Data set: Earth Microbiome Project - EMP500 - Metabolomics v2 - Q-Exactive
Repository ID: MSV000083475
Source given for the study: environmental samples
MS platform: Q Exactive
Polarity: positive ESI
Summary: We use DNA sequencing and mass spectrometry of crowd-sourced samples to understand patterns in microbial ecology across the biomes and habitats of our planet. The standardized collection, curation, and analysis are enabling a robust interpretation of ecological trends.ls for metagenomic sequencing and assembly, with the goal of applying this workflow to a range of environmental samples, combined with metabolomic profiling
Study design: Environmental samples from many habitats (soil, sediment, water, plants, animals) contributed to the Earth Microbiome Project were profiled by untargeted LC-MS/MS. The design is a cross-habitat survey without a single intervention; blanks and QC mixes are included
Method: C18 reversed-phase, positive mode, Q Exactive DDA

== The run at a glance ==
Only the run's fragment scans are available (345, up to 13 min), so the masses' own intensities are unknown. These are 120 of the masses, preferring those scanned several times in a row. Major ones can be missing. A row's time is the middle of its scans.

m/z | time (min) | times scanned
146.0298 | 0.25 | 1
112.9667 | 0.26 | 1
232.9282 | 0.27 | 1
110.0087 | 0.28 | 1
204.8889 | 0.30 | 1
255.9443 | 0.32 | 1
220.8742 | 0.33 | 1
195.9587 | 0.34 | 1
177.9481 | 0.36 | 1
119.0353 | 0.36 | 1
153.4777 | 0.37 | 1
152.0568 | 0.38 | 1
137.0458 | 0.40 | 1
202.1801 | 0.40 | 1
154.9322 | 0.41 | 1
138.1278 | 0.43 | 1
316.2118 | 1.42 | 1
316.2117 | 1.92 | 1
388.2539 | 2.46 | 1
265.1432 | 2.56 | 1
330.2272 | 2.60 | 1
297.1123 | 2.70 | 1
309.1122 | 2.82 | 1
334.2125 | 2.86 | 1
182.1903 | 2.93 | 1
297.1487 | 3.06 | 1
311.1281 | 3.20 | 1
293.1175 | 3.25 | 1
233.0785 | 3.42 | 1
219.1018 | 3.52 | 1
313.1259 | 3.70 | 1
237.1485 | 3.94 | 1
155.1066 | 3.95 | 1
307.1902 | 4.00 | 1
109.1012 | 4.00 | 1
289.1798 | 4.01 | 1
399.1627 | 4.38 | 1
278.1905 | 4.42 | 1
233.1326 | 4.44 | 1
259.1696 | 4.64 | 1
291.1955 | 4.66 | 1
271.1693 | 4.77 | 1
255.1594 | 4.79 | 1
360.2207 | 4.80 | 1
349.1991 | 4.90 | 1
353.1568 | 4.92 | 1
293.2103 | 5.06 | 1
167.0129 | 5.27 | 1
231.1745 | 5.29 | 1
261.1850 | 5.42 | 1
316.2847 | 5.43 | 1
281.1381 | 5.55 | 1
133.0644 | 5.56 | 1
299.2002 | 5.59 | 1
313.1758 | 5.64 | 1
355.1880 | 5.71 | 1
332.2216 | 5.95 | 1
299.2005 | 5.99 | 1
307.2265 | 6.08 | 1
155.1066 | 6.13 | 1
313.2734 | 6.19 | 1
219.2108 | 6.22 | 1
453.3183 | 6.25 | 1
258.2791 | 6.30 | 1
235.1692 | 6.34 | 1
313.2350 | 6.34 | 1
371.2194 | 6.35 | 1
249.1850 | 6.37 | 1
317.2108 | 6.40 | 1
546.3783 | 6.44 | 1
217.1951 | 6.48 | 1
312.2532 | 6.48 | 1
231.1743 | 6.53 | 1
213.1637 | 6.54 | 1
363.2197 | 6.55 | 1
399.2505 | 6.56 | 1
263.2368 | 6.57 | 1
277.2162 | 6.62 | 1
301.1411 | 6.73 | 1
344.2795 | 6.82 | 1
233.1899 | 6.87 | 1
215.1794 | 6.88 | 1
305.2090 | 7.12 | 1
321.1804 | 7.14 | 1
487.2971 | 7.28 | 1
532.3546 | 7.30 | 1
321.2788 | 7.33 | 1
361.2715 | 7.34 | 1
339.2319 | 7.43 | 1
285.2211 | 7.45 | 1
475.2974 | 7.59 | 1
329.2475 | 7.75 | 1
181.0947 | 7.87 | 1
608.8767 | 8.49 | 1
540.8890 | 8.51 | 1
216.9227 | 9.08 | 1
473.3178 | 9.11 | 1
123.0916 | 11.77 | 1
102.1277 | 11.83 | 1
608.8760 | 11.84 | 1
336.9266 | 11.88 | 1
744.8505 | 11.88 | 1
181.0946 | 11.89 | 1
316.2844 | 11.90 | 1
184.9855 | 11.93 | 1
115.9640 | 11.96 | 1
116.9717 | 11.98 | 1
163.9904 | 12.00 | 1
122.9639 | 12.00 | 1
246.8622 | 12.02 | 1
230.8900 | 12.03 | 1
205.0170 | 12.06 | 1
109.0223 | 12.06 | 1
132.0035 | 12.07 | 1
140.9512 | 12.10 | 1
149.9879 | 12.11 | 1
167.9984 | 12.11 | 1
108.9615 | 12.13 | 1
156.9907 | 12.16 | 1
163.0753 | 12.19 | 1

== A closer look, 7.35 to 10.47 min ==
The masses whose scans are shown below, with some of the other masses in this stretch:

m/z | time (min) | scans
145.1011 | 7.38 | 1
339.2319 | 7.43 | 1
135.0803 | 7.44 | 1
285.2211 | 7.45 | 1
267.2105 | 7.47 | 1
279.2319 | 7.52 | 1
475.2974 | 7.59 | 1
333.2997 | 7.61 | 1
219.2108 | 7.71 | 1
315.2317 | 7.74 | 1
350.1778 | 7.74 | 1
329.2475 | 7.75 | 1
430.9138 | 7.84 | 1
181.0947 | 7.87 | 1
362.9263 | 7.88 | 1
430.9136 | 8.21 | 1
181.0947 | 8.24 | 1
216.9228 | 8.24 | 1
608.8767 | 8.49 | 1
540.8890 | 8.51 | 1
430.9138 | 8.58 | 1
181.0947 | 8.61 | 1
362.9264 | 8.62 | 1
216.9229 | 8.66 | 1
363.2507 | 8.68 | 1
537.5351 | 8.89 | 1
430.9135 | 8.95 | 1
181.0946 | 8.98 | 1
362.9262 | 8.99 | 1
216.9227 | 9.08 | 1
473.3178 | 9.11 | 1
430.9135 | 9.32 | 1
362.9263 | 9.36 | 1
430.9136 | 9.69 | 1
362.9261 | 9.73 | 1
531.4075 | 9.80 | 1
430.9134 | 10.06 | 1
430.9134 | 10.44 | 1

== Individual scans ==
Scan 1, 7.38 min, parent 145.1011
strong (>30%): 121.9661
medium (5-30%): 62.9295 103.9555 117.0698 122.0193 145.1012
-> Ion formula C11H13+; adduct and structure open. A better scan would help confirm this. Much of the strong signal is not assigned to this ion.

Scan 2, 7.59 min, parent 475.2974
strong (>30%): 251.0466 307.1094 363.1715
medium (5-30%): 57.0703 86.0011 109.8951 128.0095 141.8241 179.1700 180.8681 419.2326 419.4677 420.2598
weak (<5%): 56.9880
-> [M+H]+ of C28H43O4P; best candidate, uncertain: bis(2,4-ditert-butylphenyl) hydrogen phosphate, CC(C)(C)c1ccc(OP(=O)(O)Oc2ccc(C(C)(C)C)cc2C(C)(C)C)c(C(C)(C)C)c1. Estimated probability 0.57. Class: Organic phosphoric acids and derivatives.
Structure candidates for C28H43O4P [M+H]+, most likely first:
- bis(2,4-ditert-butylphenyl) hydrogen phosphate, CC(C)(C)c1ccc(OP(=O)(O)Oc2ccc(C(C)(C)C)cc2C(C)(C)C)c(C(C)(C)C)c1: 57%
- not listed: 43%
Peak formulas, by exact mass:
- 363.1715: C20H28O4P+ loss of C8H16
- 307.1094: C16H20O4P+ loss of C12H24
- 251.0466: C12H12O4P+
- 57.0703: C4H9+

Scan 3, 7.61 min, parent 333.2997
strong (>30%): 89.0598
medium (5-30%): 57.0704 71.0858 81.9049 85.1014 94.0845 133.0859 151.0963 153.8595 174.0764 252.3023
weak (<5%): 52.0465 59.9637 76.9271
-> Tentatively 2-[2-(2-tridecoxyethoxy)ethoxy]ethanol, CCCCCCCCCCCCCOCCOCCOCCO or a related isomer (C19H40O4, [M+H]+). Estimated probability 0.62. Class: Organooxygen compounds.
Peak formulas, by exact mass:
- 151.0963: C6H15O4+ loss of C13H26
- 85.1014: C6H13+
- 71.0858: C5H11+
- 57.0704: C4H9+

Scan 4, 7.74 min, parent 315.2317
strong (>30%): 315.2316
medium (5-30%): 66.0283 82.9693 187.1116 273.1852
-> Ion C21H31O2+, likely [M+H]+ of C21H30O2; structure open. Estimated probability 0.71.
Structure candidates for C21H30O2 [M+H]+, most likely first:
- 1-(2-heptyl-6-propan-2-yl-4H-chromen-3-yl)ethanone, CCCCCCCC1=C(C(C)=O)Cc2cc(C(C)C)ccc2O1: 12%
- O-Methyl sugiyl ether, COc1cc2c(cc1C(C)C)C(=O)CC1C(C)(C)CCCC21C: 6%
- CCCC1(C(C)=O)CCC2=C3CCC(=O)C=C3CCC2C1CC: 4%
- not listed: 78%
Peak formulas, by exact mass:
- 315.2316: C21H31O2+ (precursor)
- 273.1852: C18H25O2+ loss of C3H6
- 187.1116: C13H15O+ loss of C8H16O

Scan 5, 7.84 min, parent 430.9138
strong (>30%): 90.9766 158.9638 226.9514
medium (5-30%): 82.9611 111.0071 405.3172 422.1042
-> Reads as salt cluster ion. Estimated probability 0.84.

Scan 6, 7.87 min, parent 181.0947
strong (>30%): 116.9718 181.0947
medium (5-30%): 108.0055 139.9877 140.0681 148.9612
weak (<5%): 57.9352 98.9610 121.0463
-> Tentative composition C7H14N2NaO2+. Much of the strong signal is not assigned to this ion.

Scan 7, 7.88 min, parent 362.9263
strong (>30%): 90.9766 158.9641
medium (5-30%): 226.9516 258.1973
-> Reads as salt cluster ion. Estimated probability 0.94.

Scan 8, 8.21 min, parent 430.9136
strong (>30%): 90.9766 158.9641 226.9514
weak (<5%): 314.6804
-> Reads as salt cluster ion. Estimated probability 0.84.

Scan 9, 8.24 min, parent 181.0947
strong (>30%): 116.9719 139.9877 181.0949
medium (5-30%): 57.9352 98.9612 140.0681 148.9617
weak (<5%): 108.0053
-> Tentative composition C7H14N2NaO2+. Much of the strong signal is not assigned to this ion.

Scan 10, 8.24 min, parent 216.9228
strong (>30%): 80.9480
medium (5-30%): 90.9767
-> Reads as salt cluster ion (C2O2ClF3Na3+). Estimated probability 0.97.

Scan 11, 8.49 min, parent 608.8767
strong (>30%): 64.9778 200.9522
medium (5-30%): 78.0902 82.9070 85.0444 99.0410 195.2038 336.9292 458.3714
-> Reads as inorganic or metal-containing ion. Estimated probability 0.80.

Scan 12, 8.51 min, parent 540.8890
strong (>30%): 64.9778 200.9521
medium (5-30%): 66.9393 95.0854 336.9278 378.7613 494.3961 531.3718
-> Reads as inorganic or metal-containing ion. Estimated probability 0.80.

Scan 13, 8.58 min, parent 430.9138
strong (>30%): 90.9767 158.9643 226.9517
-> Reads as salt cluster ion. Estimated probability 0.84.

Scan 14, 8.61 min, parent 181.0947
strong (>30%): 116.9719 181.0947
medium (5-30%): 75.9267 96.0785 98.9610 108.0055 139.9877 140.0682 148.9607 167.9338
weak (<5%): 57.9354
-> Tentative composition C7H14N2NaO2+.

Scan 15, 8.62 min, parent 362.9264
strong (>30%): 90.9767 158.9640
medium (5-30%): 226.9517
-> Reads as salt cluster ion. Estimated probability 0.94.

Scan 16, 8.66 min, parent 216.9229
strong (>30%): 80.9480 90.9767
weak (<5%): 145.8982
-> Reads as inorganic or metal-containing ion. Estimated probability 0.65.

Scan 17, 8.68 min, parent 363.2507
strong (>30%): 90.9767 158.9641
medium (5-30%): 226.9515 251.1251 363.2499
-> Ion formula C20H36NaO4+; adduct and structure open. Much of the strong signal is not assigned to this ion.

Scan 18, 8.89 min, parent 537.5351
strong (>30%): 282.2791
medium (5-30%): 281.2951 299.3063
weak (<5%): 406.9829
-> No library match. Candidate ion formulas, none certain: C34H69N2O2+, score 0.48.

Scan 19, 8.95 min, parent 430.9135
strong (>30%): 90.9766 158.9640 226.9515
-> Reads as salt cluster ion. Estimated probability 0.84.

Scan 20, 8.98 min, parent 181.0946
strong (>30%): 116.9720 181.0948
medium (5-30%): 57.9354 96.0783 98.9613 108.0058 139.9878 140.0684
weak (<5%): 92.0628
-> Tentative composition C7H14N2NaO2+. Much of the strong signal is not assigned to this ion.

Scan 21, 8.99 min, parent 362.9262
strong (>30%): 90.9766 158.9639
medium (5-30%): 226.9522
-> Reads as salt cluster ion. Estimated probability 0.94.

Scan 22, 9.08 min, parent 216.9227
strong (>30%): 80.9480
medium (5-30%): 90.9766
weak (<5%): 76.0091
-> Reads as salt cluster ion (C2H2O4ClNa4+). A better scan would help confirm this. Estimated probability 0.95.

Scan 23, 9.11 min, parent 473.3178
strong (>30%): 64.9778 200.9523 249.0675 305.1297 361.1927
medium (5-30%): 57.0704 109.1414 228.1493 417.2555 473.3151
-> Ion C29H46O3P+, likely [M+H]+ of C29H45O3P; structure open. Estimated probability 0.86. Class: Benzene and substituted derivatives.
Structure candidates for C29H45O3P [M+H]+, most likely first:
- CC(C)(C)c1ccc(OP(C)(=O)Oc2ccc(C(C)(C)C)cc2C(C)(C)C)c(C(C)(C)C)c1: 25%
- bis(2,4-ditert-butylphenyl) methyl phosphite, COP(Oc1ccc(C(C)(C)C)cc1C(C)(C)C)Oc1ccc(C(C)(C)C)cc1C(C)(C)C: 14%
- Cc1cc(C(C)(C)C)c(OP(O)Oc2ccc(C(C)(C)C)cc2C(C)(C)C)c(C(C)(C)C)c1: 11%
- not listed: 50%
Peak formulas, by exact mass:
- 473.3151: C29H46O3P+ (precursor)
- 417.2555: C25H38O3P+ loss of C4H8
- 361.1927: C21H30O3P+ loss of C8H16
- 305.1297: C17H22O3P+ loss of C12H24
- 249.0675: C13H14O3P+
- 57.0704: C4H9+

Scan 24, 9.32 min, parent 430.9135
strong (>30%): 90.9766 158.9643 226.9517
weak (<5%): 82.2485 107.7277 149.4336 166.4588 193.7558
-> Reads as salt cluster ion. Estimated probability 0.84.

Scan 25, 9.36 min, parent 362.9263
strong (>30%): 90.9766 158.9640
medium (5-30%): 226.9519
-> Reads as salt cluster ion. Estimated probability 0.94.

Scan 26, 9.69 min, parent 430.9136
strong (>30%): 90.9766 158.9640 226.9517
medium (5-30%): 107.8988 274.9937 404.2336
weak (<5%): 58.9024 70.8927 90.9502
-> Reads as salt cluster ion. Estimated probability 0.84.

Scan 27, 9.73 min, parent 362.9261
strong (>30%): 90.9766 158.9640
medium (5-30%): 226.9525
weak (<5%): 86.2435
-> Reads as salt cluster ion. Estimated probability 0.94.

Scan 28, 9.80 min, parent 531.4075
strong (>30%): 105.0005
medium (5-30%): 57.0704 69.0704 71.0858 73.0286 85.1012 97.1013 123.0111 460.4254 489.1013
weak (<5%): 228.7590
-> Likely CCCCCCCCCCCCOC(=O)CCSCCC(=O)OCCCCCCC(O)CCCCC or a close isomer (C30H58O5S, [M+H]+). Estimated probability 0.85.
Peak formulas, by exact mass:
- 123.0111: C3H7O3S+
- 105.0005: C3H5O2S+
- 97.1013: C7H13+
- 85.1012: C6H13+
- 73.0286: C3H5O2+
- 71.0858: C5H11+
- 69.0704: C5H9+
- 57.0704: C4H9+

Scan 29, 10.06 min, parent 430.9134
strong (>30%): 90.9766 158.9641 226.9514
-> Reads as salt cluster ion. Estimated probability 0.84.

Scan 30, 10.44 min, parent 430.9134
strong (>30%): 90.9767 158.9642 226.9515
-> Reads as salt cluster ion. Estimated probability 0.84.

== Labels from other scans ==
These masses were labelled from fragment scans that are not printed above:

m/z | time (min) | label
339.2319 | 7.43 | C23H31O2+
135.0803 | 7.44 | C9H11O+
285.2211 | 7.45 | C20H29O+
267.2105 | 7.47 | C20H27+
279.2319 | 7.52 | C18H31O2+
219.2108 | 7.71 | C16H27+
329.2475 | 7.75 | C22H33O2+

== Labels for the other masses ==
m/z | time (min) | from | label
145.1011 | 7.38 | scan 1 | probably C11H13+ (the spectrum may be mixed)
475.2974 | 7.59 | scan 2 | tentatively bis(2,4-ditert-butylphenyl) hydrogen phosphate, C28H43O4P [M+H]+, usually a lab contaminant
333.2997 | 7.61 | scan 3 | tentatively 2-[2-(2-tridecoxyethoxy)ethoxy]ethanol or an isomer, C19H40O4 [M+H]+, usually a lab contaminant
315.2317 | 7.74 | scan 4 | probably C21H30O2 [M+H]+
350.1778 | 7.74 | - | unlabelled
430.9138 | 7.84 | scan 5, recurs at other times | probably a salt cluster ion (perhaps background, or a peak's tail)
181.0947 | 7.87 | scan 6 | tentatively C7H14N2NaO2+ (the spectrum may be mixed)
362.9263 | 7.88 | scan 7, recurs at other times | probably a salt cluster ion (perhaps background, or a peak's tail)
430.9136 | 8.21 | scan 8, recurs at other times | probably a salt cluster ion (perhaps background, or a peak's tail)
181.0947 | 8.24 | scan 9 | tentatively C7H14N2NaO2+ (the spectrum may be mixed)
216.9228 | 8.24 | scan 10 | probably a salt cluster ion
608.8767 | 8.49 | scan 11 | probably an inorganic or metal-containing ion
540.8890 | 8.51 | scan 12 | probably an inorganic or metal-containing ion
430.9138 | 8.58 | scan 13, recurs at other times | probably a salt cluster ion (perhaps background, or a peak's tail)
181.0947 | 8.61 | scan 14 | tentatively C7H14N2NaO2+
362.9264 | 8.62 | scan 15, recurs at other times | probably a salt cluster ion (perhaps background, or a peak's tail)
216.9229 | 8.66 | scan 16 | probably an inorganic or metal-containing ion
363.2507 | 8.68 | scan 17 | probably C20H36NaO4+ (the spectrum may be mixed)
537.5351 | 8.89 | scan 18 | unlabelled
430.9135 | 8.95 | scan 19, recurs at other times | probably a salt cluster ion (perhaps background, or a peak's tail)
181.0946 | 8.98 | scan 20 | tentatively C7H14N2NaO2+ (the spectrum may be mixed)
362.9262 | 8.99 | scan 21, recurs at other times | probably a salt cluster ion (perhaps background, or a peak's tail)
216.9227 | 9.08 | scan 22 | probably a salt cluster ion
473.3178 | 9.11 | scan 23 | probably C29H45O3P [M+H]+
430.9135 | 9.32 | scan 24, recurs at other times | probably a salt cluster ion (perhaps background, or a peak's tail)
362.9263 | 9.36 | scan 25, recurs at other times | probably a salt cluster ion (perhaps background, or a peak's tail)
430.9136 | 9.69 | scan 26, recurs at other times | probably a salt cluster ion (perhaps background, or a peak's tail)
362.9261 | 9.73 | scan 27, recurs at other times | probably a salt cluster ion (perhaps background, or a peak's tail)
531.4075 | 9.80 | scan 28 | likely CCCCCCCCCCCCOC(=O)CCSCCC(=O)OCCCCCCC(O)CCCCC or an isomer, C30H58O5S [M+H]+, usually a lab contaminant
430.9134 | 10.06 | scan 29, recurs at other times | probably a salt cluster ion (perhaps background, or a peak's tail)
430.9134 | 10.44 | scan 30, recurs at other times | probably a salt cluster ion (perhaps background, or a peak's tail)